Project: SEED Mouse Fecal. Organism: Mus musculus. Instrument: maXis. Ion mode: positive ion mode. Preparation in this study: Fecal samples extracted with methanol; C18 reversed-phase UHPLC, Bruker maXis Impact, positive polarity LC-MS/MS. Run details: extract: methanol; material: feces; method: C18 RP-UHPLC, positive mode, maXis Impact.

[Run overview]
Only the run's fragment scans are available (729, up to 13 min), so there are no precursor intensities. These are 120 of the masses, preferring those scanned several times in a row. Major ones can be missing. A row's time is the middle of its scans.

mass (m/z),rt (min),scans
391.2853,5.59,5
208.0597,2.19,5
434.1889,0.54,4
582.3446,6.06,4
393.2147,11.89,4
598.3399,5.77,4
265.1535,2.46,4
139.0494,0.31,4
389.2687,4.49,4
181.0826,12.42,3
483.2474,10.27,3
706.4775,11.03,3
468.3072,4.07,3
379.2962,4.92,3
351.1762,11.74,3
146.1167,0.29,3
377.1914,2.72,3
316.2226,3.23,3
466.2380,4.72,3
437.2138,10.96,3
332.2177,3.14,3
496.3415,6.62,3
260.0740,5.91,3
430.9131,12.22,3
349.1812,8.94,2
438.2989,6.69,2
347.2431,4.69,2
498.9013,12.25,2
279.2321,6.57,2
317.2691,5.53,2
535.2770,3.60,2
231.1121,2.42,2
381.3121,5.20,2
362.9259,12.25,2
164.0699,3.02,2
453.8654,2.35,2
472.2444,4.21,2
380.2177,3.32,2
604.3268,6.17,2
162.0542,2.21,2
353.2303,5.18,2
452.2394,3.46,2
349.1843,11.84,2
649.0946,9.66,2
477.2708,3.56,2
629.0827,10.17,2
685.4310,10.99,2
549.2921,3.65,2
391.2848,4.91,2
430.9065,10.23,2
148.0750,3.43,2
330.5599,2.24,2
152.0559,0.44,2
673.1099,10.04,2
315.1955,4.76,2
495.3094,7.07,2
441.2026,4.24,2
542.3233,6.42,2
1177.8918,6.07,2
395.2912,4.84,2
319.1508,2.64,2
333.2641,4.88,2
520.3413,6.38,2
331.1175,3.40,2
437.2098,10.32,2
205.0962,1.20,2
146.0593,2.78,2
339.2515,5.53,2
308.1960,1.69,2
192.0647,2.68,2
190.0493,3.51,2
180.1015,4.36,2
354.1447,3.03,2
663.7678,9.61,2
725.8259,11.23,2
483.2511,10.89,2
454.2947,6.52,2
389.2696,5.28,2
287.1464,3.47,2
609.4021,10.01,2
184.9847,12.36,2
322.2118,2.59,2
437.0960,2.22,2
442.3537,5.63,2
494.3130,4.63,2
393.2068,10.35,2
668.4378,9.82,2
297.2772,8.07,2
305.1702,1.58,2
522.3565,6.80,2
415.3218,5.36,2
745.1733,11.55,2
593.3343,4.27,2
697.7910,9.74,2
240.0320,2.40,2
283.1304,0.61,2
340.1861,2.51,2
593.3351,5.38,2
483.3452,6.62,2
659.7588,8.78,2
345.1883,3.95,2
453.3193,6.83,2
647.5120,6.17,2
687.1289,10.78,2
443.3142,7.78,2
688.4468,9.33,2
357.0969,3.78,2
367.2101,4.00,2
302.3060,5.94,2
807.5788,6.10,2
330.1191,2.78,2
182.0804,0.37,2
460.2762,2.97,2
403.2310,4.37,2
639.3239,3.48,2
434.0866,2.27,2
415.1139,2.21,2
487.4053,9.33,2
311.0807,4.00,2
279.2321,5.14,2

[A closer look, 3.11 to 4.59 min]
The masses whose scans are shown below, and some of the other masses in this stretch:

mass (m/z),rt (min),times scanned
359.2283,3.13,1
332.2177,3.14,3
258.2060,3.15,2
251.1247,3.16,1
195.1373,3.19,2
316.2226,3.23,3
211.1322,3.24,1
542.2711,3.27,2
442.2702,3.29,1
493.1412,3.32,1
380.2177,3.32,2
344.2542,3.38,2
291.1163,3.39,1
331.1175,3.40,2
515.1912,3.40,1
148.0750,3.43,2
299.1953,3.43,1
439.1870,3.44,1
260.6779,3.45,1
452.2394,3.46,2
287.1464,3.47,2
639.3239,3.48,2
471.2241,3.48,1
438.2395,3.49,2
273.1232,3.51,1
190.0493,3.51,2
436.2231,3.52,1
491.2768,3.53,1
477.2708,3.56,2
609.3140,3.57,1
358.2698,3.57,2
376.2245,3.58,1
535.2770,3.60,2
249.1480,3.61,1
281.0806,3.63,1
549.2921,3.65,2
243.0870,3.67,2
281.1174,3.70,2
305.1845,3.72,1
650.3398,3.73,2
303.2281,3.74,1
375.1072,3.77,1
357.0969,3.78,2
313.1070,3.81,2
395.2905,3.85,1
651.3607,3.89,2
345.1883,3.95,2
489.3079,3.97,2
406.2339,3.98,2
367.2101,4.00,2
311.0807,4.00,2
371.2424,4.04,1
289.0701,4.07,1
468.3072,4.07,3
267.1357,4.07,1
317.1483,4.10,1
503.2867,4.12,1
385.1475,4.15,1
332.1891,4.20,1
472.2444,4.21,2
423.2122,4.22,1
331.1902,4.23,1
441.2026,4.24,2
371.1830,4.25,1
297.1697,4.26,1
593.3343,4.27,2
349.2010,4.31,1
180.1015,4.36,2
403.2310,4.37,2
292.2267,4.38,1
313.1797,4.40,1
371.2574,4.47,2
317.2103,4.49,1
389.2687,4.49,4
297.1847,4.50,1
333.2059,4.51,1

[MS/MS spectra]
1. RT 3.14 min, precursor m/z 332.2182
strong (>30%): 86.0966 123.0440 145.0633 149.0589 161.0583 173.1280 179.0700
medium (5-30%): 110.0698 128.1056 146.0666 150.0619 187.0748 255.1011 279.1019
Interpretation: C15H30N3O5+; most likely C15H29N3O5 as [M+H]+. No structure assigned. A better scan would help confirm this. Estimated probability 0.88.
Peak formulas, by exact mass: 179.0700 C10H11O3+; 173.1280 C8H17N2O2+; 161.0583 C10H9O2+; 149.0589 C9H9O2+; 145.0633 C10H9O+; 128.1056 C7H14NO+; 123.0440 C7H7O2+; 110.0698 C5H8N3+; 86.0966 C5H12N+

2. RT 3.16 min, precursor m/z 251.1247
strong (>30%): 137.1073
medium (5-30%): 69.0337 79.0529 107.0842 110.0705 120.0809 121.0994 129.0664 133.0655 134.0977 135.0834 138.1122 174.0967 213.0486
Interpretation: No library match. No confident formula. Low-mass fragments fit 120.0809 C8H10N+. Often a marker: 120.0809 (phenylalanine immonium); isomers are possible.

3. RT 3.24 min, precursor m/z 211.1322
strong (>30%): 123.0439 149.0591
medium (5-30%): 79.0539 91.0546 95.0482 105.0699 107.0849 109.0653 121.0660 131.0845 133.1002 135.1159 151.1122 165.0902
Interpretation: C12H19O3+; most likely C12H18O3 as [M+H]+. No structure assigned. Estimated probability 0.90.
Peak formulas, by exact mass: 165.0902 C10H13O2+ loss of C2H6O; 151.1122 C10H15O+ loss of C2H4O2; 149.0591 C9H9O2+; 135.1159 C10H15+ loss of C2H4O3; 133.1002 C10H13+ loss of C2H6O3; 131.0845 C10H11+; 123.0439 C7H7O2+ loss of C5H12O; 121.0660 C8H9O+ loss of C4H10O2; 109.0653 C7H9O+; 107.0849 C8H11+; 105.0699 C8H9+; 95.0482 C6H7O+; 91.0546 C7H7+; 79.0539 C6H7+

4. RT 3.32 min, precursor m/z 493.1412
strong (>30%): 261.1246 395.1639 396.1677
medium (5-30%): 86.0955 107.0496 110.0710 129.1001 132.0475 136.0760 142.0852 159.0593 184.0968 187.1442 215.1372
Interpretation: C19H30N2O9PS+; most likely C19H29N2O9PS as [M+H]+. No structure assigned. Estimated probability 0.83. Likely class: Carboxylic acids and derivatives. A better scan would help confirm this.
Possible structures for C19H29N2O9PS [M+H]+ (probability): CC(C)(COP(=O)(O)O)C(O)C(=O)NCCC(=O)NCCSC(=O)Cc1ccc(O)cc1 (in silico), p=0.15; something else, p=0.85
Peak formulas, by exact mass: 395.1639 C19H27N2O5S+ loss of H3PO4; 215.1372 C10H19N2O3+; 187.1442 C9H19N2O2+; 184.0968 C9H14NO3+; 159.0593 C6H11N2OS+; 142.0852 C7H12NO2+; 136.0760 C8H10NO+; 132.0475 C5H10NOS+; 129.1001 C6H13N2O+; 107.0496 C7H7O+; 86.0955 C5H12N+

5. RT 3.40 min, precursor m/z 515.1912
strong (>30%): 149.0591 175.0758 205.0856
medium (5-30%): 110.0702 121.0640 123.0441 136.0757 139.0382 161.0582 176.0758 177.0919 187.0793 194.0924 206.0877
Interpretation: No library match. No confident formula.

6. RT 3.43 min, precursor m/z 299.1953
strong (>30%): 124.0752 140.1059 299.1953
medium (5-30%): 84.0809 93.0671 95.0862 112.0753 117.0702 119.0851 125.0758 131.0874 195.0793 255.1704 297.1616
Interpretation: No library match. Ranked ion formulas (unconfirmed): C15H27N2O4+, score 0.38. Low-mass fragments fit 95.0862 C7H11+, 84.0809 C5H10N+. Often a marker: 84.0809 (lysine or pipecolate immonium); isomers are possible.

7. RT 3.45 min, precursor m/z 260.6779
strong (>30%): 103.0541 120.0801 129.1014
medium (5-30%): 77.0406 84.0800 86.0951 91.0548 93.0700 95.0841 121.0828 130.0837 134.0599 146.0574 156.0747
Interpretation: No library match. No confident formula.

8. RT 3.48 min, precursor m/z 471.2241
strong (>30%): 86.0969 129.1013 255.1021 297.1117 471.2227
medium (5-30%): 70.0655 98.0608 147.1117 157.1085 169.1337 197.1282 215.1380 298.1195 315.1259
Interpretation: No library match. No confident formula. Low-mass fragments fit 86.0969 C5H12N+, 70.0655 C4H8N+. Often a marker: 86.0969 (leucine or isoleucine immonium), 70.0655 (proline immonium); isomers are possible.

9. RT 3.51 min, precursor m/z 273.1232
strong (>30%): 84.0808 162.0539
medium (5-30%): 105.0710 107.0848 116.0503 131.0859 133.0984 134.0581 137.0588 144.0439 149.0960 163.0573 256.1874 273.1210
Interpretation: Ion formula probably C15H17N2O3+. Estimated probability 0.54.
Peak formulas, by exact mass: 273.1210 C15H17N2O3+ precursor; 162.0539 C9H8NO2+; 149.0960 C10H13O+; 144.0439 C9H6NO+; 137.0588 C8H9O2+; 134.0581 C8H8NO+; 131.0859 C10H11+; 116.0503 C8H6N+; 107.0848 C8H11+; 105.0710 C8H9+; 84.0808 C5H10N+

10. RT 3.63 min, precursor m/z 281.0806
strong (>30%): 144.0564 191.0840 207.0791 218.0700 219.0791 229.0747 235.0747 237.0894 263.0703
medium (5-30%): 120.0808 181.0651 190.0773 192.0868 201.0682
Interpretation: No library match. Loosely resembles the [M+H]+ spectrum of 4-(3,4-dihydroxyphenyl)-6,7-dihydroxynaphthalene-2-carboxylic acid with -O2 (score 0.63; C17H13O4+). Ranked ion formulas (unconfirmed): C9H17N2O6S+, score 0.23. Neutral losses: H2O to 263.0703, CO2 to 237.0894, CH2O2 to 235.0747, C2H2O3 to 207.0791.

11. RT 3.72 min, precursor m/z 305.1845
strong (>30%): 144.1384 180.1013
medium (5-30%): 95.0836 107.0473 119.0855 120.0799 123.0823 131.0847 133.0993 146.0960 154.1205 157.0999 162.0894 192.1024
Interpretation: Ion formula probably C17H25N2O3+. A better scan would help confirm this. Estimated probability 0.70.
Peak formulas, by exact mass: 192.1024 C11H14NO2+; 180.1013 C10H14NO2+; 162.0894 C10H12NO+; 157.0999 C12H13+; 154.1205 C9H16NO+; 146.0960 C10H12N+; 144.1384 C8H18NO+; 133.0993 C10H13+; 131.0847 C10H11+; 120.0799 C8H10N+; 119.0855 C9H11+; 107.0473 C7H7O+; 95.0836 C7H11+

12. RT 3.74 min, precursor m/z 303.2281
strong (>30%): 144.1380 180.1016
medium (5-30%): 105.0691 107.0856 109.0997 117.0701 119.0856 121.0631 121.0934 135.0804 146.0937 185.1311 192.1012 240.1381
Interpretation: C15H31N2O4+; most likely C15H30N2O4 as [M+H]+. No structure assigned. Estimated probability 0.91. Likely class: Carboxylic acids and derivatives. A better scan would help confirm this.
Peak formulas, by exact mass: 185.1311 C14H17+; 144.1380 C8H18NO+; 135.0804 C9H11O+; 121.0631 C8H9O+; 119.0856 C9H11+; 117.0701 C9H9+; 109.0997 C8H13+; 107.0856 C8H11+; 105.0691 C8H9+

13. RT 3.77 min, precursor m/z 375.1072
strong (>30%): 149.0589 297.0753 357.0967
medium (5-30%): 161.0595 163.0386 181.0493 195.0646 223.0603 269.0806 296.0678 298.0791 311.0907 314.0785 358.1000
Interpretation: C19H19O8+; most likely C19H18O8 as [M+H]+. No structure assigned. Estimated probability 0.89.
Peak formulas, by exact mass: 357.0967 C19H17O7+ loss of H2O; 311.0907 C18H15O5+ loss of CH2O2 + H2O; 297.0753 C17H13O5+ loss of C2H6O3; 269.0806 C16H13O4+; 223.0603 C11H11O5+; 195.0646 C10H11O4+; 181.0493 C9H9O4+; 163.0386 C9H7O3+; 161.0595 C10H9O2+; 149.0589 C9H9O2+

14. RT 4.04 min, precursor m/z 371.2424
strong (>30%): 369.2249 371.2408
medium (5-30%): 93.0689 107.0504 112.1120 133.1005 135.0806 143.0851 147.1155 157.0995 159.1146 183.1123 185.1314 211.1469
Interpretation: Ion formula probably C18H36NaO6+. This ion alone may not settle the call.

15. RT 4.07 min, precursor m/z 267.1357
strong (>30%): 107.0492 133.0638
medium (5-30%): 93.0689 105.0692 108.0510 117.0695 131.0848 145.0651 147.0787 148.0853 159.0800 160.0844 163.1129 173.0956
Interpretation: Composition C18H19O2+; not identified further. Estimated probability 0.96.
Peak formulas, by exact mass: 173.0956 C12H13O+ loss of C6H6O; 163.1129 C11H15O+; 159.0800 C11H11O+; 147.0787 C10H11O+; 145.0651 C10H9O+; 133.0638 C9H9O+; 131.0848 C10H11+; 117.0695 C9H9+; 107.0492 C7H7O+; 105.0692 C8H9+; 93.0689 C7H9+

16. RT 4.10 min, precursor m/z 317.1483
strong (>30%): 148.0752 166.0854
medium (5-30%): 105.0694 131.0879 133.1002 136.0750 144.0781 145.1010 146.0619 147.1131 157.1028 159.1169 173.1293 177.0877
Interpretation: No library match. No confident formula. Low-mass fragments fit 159.1169 C12H15+.

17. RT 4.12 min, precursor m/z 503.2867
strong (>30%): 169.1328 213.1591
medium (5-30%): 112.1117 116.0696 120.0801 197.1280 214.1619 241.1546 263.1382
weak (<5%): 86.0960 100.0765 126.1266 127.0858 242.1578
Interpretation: Composition C26H39N4O6+; not identified further. Estimated probability 0.96.
Peak formulas, by exact mass: 263.1382 C14H19N2O3+; 241.1546 C12H21N2O3+; 213.1591 C11H21N2O2+; 197.1280 C10H17N2O2+; 169.1328 C9H17N2O+; 126.1266 C8H16N+; 120.0801 C8H10N+; 116.0696 C5H10NO2+; 112.1117 C7H14N+; 100.0765 C5H10NO+; 86.0960 C5H12N+

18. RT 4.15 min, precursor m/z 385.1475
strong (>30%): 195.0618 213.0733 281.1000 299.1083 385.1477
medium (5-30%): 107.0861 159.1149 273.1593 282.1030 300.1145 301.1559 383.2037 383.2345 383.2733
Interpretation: Ion formula probably C16H26NaO9+. A better scan would help confirm this. Estimated probability 0.90.
Peak formulas, by exact mass: 385.1477 C16H26NaO9+ precursor; 195.0618 C8H12NaO4+; 107.0861 C8H11+

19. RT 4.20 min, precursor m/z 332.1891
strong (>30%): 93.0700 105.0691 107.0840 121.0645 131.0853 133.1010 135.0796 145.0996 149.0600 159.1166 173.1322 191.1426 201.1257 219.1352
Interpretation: Ion formula probably C16H30NO4S+. A better scan would help confirm this. Estimated probability 0.88.
Peak formulas, by exact mass: 219.1352 C14H19O2+; 201.1257 C14H17O+; 191.1426 C13H19O+; 173.1322 C13H17+; 159.1166 C12H15+; 149.0600 C9H9O2+; 145.0996 C11H13+; 135.0796 C9H11O+; 133.1010 C10H13+; 131.0853 C10H11+; 121.0645 C8H9O+; 107.0840 C8H11+; 105.0691 C8H9+; 93.0700 C7H9+

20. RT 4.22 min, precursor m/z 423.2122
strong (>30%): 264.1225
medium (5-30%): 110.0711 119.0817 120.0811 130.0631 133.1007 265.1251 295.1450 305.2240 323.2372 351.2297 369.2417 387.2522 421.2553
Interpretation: C21H31N2O7+; most likely C21H30N2O7 as [M+H]+. No structure assigned. Estimated probability 0.89. Likely class: Carboxylic acids and derivatives. A better scan would help confirm this.
Possible structures for C21H30N2O7 [M+H]+ (probability): CC(C)CC(NC(=O)C(Cc1ccccc1)NC(CCCC(=O)O)C(=O)O)C(=O)O (in silico), p=0.09; CCC(C)C(NC(=O)C(Cc1ccccc1)NC(CCCC(=O)O)C(=O)O)C(=O)O (in silico), p=0.04; something else, p=0.87
Peak formulas, by exact mass: 351.2297 C19H31N2O4+ loss of C2O3; 305.2240 C18H29N2O2+; 295.1450 C18H19N2O2+; 264.1225 C14H18NO4+; 133.1007 C10H13+; 130.0631 C9H8N+; 120.0811 C8H10N+; 119.0817 C4H11N2O2+

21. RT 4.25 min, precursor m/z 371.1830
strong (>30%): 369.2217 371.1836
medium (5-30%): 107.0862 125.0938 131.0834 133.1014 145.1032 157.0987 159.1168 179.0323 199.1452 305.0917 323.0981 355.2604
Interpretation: Ion formula probably C20H28NaO5+. A better scan would help confirm this. Estimated probability 0.81.
Peak formulas, by exact mass: 371.1836 C20H28NaO5+ precursor; 159.1168 C12H15+; 133.1014 C10H13+; 125.0938 C6H14NaO+; 107.0862 C8H11+

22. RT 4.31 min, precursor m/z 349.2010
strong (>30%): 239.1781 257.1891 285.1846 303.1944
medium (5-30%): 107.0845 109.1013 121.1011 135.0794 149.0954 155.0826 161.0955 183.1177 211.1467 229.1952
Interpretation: C20H29O5+; most likely C20H28O5 as [M+H]+. No structure assigned. Estimated probability 0.93.
Possible structures for C20H28O5 [M+H]+ (probability): Gibberellin A53, C=C1CC23CC1(O)CCC2C1(C)CCCC(C)(C(=O)O)C1C3C(=O)O, p=0.15; C=C1CC23CC1CCC2C1(CO)CCCC(C)(C(=O)O)C1C3C(=O)O, p=0.13; Gibberellin A14, C=C1CC23CC1CCC2C1(C)CCC(O)C(C)(C(=O)O)C1C3C(=O)O, p=0.08; C=C1CC23CC1CCC2C1(C)CCCC(C)(C(=O)O)C1(O)C3C(=O)O, p=0.04; something else, p=0.60
Peak formulas, by exact mass: 303.1944 C19H27O3+ loss of CH2O2; 285.1846 C19H25O2+ loss of CH2O2 + H2O; 257.1891 C18H25O+ loss of C2H4O4; 239.1781 C18H23+; 229.1952 C17H25+; 211.1467 C16H19+; 183.1177 C14H15+; 161.0955 C11H13O+; 149.0954 C10H13O+; 135.0794 C9H11O+; 121.1011 C9H13+; 109.1013 C8H13+; 107.0845 C8H11+

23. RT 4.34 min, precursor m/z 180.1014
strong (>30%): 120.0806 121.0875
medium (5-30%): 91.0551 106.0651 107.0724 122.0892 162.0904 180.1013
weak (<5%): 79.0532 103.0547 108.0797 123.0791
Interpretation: Composition C10H14NO2+; not identified further. Estimated probability 1.00. Likely class: Pyridines and derivatives.
Peak formulas, by exact mass: 180.1013 C10H14NO2+ precursor; 162.0904 C10H12NO+ loss of H2O; 123.0791 C8H11O+ loss of C2H3NO; 120.0806 C8H10N+ loss of C2H4O2; 108.0797 C7H10N+ loss of C3H4O2; 106.0651 C7H8N+ loss of C3H6O2; 103.0547 C8H7+ loss of C2H7NO2; 91.0551 C7H7+ loss of C3H7NO2

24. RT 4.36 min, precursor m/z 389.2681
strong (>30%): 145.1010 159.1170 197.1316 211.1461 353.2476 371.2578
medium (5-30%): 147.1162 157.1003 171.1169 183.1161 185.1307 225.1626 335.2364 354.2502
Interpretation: Level 2: 3alpha,6beta,7beta,12alpha-Tetrahydroxy-5beta-cholan-24-oic Acid | C24H40O6 | [M+H-2H2O]+ | CC(CCC(=O)O)C1CCC2C3C(O)C(O)C4CC(O)CCC4(C)C3CC(O)C12C Alternative with the same formula: 2b-Hydroxycholate (CC(CCC(=O)O)C1CCC2C3C(O)CC4CC(O)C(O)CC4(C)C3CC(O)C12C). Class: Steroids and steroid derivatives.
Peak formulas, by exact mass: 371.2578 C24H35O3+ loss of H2O; 353.2476 C24H33O2+ loss of 2 H2O; 335.2364 C24H31O+ loss of 3 H2O; 225.1626 C17H21+; 211.1461 C16H19+; 197.1316 C15H17+; 185.1307 C14H17+; 183.1161 C14H15+; 171.1169 C13H15+; 159.1170 C12H15+; 157.1003 C12H13+; 147.1162 C11H15+; 145.1010 C11H13+

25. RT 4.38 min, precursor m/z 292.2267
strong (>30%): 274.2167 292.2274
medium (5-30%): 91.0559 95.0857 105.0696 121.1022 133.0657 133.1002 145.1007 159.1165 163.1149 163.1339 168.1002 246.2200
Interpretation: Composition C18H30NO2+; not identified further. Estimated probability 0.96.
Possible structures for C18H29NO2 [M+H]+ (probability): 1-hept-2-ynyl-4-[(E)-3-hydroxyoct-1-enyl]azetidin-2-one, CCCCC#CCN1C(=O)CC1C=CC(O)CCCCC, p=0.06; 13-iminooctadec-9-en-17-ynoic acid, C#CCCCC(=N)CCC=CCCCCCCCC(=O)O, p=0.05; CC12CCCC1C1C(O)CC3NC(=O)CCC3(C)C1CC2, p=0.03; something else, p=0.86
Peak formulas, by exact mass: 292.2274 C18H30NO2+ precursor; 274.2167 C18H28NO+ loss of H2O; 246.2200 C17H28N+ loss of CH2O2; 168.1002 C9H14NO2+; 159.1165 C12H15+; 145.1007 C11H13+; 133.1002 C10H13+; 133.0657 C9H9O+; 121.1022 C9H13+; 105.0696 C8H9+; 95.0857 C7H11+

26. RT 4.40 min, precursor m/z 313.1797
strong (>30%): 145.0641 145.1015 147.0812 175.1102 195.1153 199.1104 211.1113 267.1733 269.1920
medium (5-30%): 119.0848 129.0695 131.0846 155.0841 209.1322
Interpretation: Composition C20H25O3+; not identified further. Estimated probability 1.00.
Peak formulas, by exact mass: 269.1920 C19H25O+ loss of CO2; 267.1733 C19H23O+ loss of CH2O2; 211.1113 C15H15O+; 209.1322 C16H17+; 199.1104 C14H15O+; 195.1153 C15H15+; 175.1102 C12H15O+; 155.0841 C12H11+; 147.0812 C10H11O+; 145.1015 C11H13+; 145.0641 C10H9O+; 131.0846 C10H11+; 129.0695 C10H9+; 119.0848 C9H11+

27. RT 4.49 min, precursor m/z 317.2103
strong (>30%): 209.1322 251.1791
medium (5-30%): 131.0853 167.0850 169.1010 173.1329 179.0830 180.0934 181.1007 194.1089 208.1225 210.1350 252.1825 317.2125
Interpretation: Ion formula probably C20H29O3+. Some main peaks are unassigned, so the spectrum may be mixed.

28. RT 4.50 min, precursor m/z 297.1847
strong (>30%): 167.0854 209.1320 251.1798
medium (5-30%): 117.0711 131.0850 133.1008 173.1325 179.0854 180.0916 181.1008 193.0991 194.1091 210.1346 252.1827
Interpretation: [M+H]+ of C20H24O2; a weak lead is CC(C)c1ccc2c(c1)CCC1C3=C(CCC21C)C(=O)OC3 or something close to it. Estimated probability 0.52.
Possible structures for C20H24O2 [M+H]+ (probability): CC(C)c1ccc2c(c1)CCC1C3=C(CCC21C)C(=O)OC3, p=0.44; something else, p=0.56
Peak formulas, by exact mass: 251.1798 C19H23+ loss of CH2O2; 209.1320 C16H17+ loss of C4H8O2; 193.0991 C15H13+; 181.1008 C14H13+; 179.0854 C14H11+; 173.1325 C13H17+; 167.0854 C13H11+; 133.1008 C10H13+; 131.0850 C10H11+; 117.0711 C9H9+

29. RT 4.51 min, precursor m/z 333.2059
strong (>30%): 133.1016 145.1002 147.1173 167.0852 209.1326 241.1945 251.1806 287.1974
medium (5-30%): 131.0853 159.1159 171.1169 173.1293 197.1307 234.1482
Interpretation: C20H29O4+; most likely C20H28O4 as [M+H]+. No structure assigned. Estimated probability 0.91.
Peak formulas, by exact mass: 287.1974 C19H27O2+ loss of CH2O2; 251.1806 C19H23+; 241.1945 C18H25+ loss of C2H4O4; 197.1307 C15H17+; 171.1169 C13H15+; 167.0852 C13H11+; 159.1159 C12H15+; 147.1173 C11H15+; 145.1002 C11H13+; 133.1016 C10H13+; 131.0853 C10H11+

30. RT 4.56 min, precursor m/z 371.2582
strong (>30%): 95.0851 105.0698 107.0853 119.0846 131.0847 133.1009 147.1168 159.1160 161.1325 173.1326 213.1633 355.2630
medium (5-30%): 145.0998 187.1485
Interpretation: Composition C24H35O3+; not identified further. Estimated probability 1.00. Likely class: Steroids and steroid derivatives.
Peak formulas, by exact mass: 213.1633 C16H21+; 187.1485 C14H19+; 173.1326 C13H17+; 161.1325 C12H17+; 159.1160 C12H15+; 147.1168 C11H15+; 145.0998 C11H13+; 133.1009 C10H13+; 131.0847 C10H11+; 119.0846 C9H11+; 107.0853 C8H11+; 105.0698 C8H9+; 95.0851 C7H11+

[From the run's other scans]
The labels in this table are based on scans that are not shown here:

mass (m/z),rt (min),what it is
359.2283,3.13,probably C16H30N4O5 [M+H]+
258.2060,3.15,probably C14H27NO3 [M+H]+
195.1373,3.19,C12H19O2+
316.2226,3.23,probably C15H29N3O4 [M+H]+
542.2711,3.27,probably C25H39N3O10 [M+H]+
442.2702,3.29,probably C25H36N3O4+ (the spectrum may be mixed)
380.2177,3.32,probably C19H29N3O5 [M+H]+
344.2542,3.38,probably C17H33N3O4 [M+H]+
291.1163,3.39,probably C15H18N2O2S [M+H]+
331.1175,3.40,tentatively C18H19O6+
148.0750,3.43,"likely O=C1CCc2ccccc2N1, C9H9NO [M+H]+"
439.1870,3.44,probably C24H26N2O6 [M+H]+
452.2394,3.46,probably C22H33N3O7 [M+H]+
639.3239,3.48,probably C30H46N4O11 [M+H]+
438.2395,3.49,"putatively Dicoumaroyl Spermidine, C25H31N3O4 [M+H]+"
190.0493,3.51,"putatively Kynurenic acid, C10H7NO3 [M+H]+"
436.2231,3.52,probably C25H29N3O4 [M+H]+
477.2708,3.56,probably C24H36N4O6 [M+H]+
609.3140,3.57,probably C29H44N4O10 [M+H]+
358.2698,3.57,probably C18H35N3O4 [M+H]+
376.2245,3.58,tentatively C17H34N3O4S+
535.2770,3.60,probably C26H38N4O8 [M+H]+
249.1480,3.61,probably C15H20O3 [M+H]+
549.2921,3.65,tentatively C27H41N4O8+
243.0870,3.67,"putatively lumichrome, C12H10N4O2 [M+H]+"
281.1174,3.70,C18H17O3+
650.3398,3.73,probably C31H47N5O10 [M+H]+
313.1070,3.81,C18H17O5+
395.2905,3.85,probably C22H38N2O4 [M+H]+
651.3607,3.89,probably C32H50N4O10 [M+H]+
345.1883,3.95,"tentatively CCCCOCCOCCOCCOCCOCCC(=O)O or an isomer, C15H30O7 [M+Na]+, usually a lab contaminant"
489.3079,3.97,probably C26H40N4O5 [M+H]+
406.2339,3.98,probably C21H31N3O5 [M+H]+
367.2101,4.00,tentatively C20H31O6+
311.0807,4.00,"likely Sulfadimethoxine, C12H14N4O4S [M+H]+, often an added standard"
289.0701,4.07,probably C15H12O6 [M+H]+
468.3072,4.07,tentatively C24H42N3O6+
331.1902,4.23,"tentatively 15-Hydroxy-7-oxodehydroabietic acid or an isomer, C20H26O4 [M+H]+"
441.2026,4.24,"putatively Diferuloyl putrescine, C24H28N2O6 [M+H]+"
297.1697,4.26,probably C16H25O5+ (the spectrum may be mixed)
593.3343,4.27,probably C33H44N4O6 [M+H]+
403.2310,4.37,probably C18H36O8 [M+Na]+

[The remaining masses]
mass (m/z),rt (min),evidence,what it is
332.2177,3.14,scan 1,probably C15H29N3O5 [M+H]+
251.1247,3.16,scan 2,unassigned
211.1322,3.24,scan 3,probably C12H18O3 [M+H]+
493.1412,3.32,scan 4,probably C19H29N2O9PS [M+H]+
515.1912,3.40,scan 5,unassigned
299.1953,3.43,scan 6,unassigned
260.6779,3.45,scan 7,unassigned
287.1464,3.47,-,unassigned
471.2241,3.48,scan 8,unassigned
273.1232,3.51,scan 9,tentatively C15H17N2O3+
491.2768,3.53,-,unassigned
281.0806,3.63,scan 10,unassigned
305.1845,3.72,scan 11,tentatively C17H25N2O3+
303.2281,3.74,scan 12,probably C15H30N2O4 [M+H]+
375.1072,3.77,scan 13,probably C19H18O8 [M+H]+
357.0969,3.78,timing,probably [M+H-H2O]+ of the molecule that gives 375.1072 (C19H18O8)
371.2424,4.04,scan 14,tentatively C18H36NaO6+
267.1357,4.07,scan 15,C18H19O2+
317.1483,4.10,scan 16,unassigned
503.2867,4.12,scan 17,C26H39N4O6+
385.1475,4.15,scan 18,tentatively C16H26NaO9+
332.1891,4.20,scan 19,tentatively C16H30NO4S+
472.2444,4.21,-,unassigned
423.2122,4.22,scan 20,probably C21H30N2O7 [M+H]+
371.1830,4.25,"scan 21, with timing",probably [M+Na]+ of the molecule that gives 349.2010 (C20H28O5)
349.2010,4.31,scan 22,probably C20H28O5 [M+H]+
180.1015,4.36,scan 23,C10H14NO2+
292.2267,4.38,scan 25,C18H30NO2+
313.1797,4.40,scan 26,C20H25O3+
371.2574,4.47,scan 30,C24H35O3+
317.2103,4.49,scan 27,tentatively C20H29O3+ (the spectrum may be mixed)
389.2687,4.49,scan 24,"putatively 3alpha,6beta,7beta,12alpha-Tetrahydroxy-5beta-cholan-24-oic Acid or an isomer, C24H40O6 [M+H-2H2O]+"
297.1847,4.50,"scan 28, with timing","tentatively CC(C)c1ccc2c(c1)CCC1C3=C(CCC21C)C(=O)OC3 or an isomer, C20H24O2 [M+H]+, though it may just be [M+H-2H2O]+ of the molecule that gives 333.2059 (C20H28O4)"
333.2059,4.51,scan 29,probably C20H28O4 [M+H]+

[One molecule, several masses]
- At 3.77 min, 2 masses probably come from one molecule, C19H18O8: 375.1072 [M+H]+ and 357.0969 [M+H-H2O]+.
- At 4.31 min, 2 masses probably come from one molecule, C20H28O5: 349.2010 [M+H]+ and 371.1830 [M+Na]+.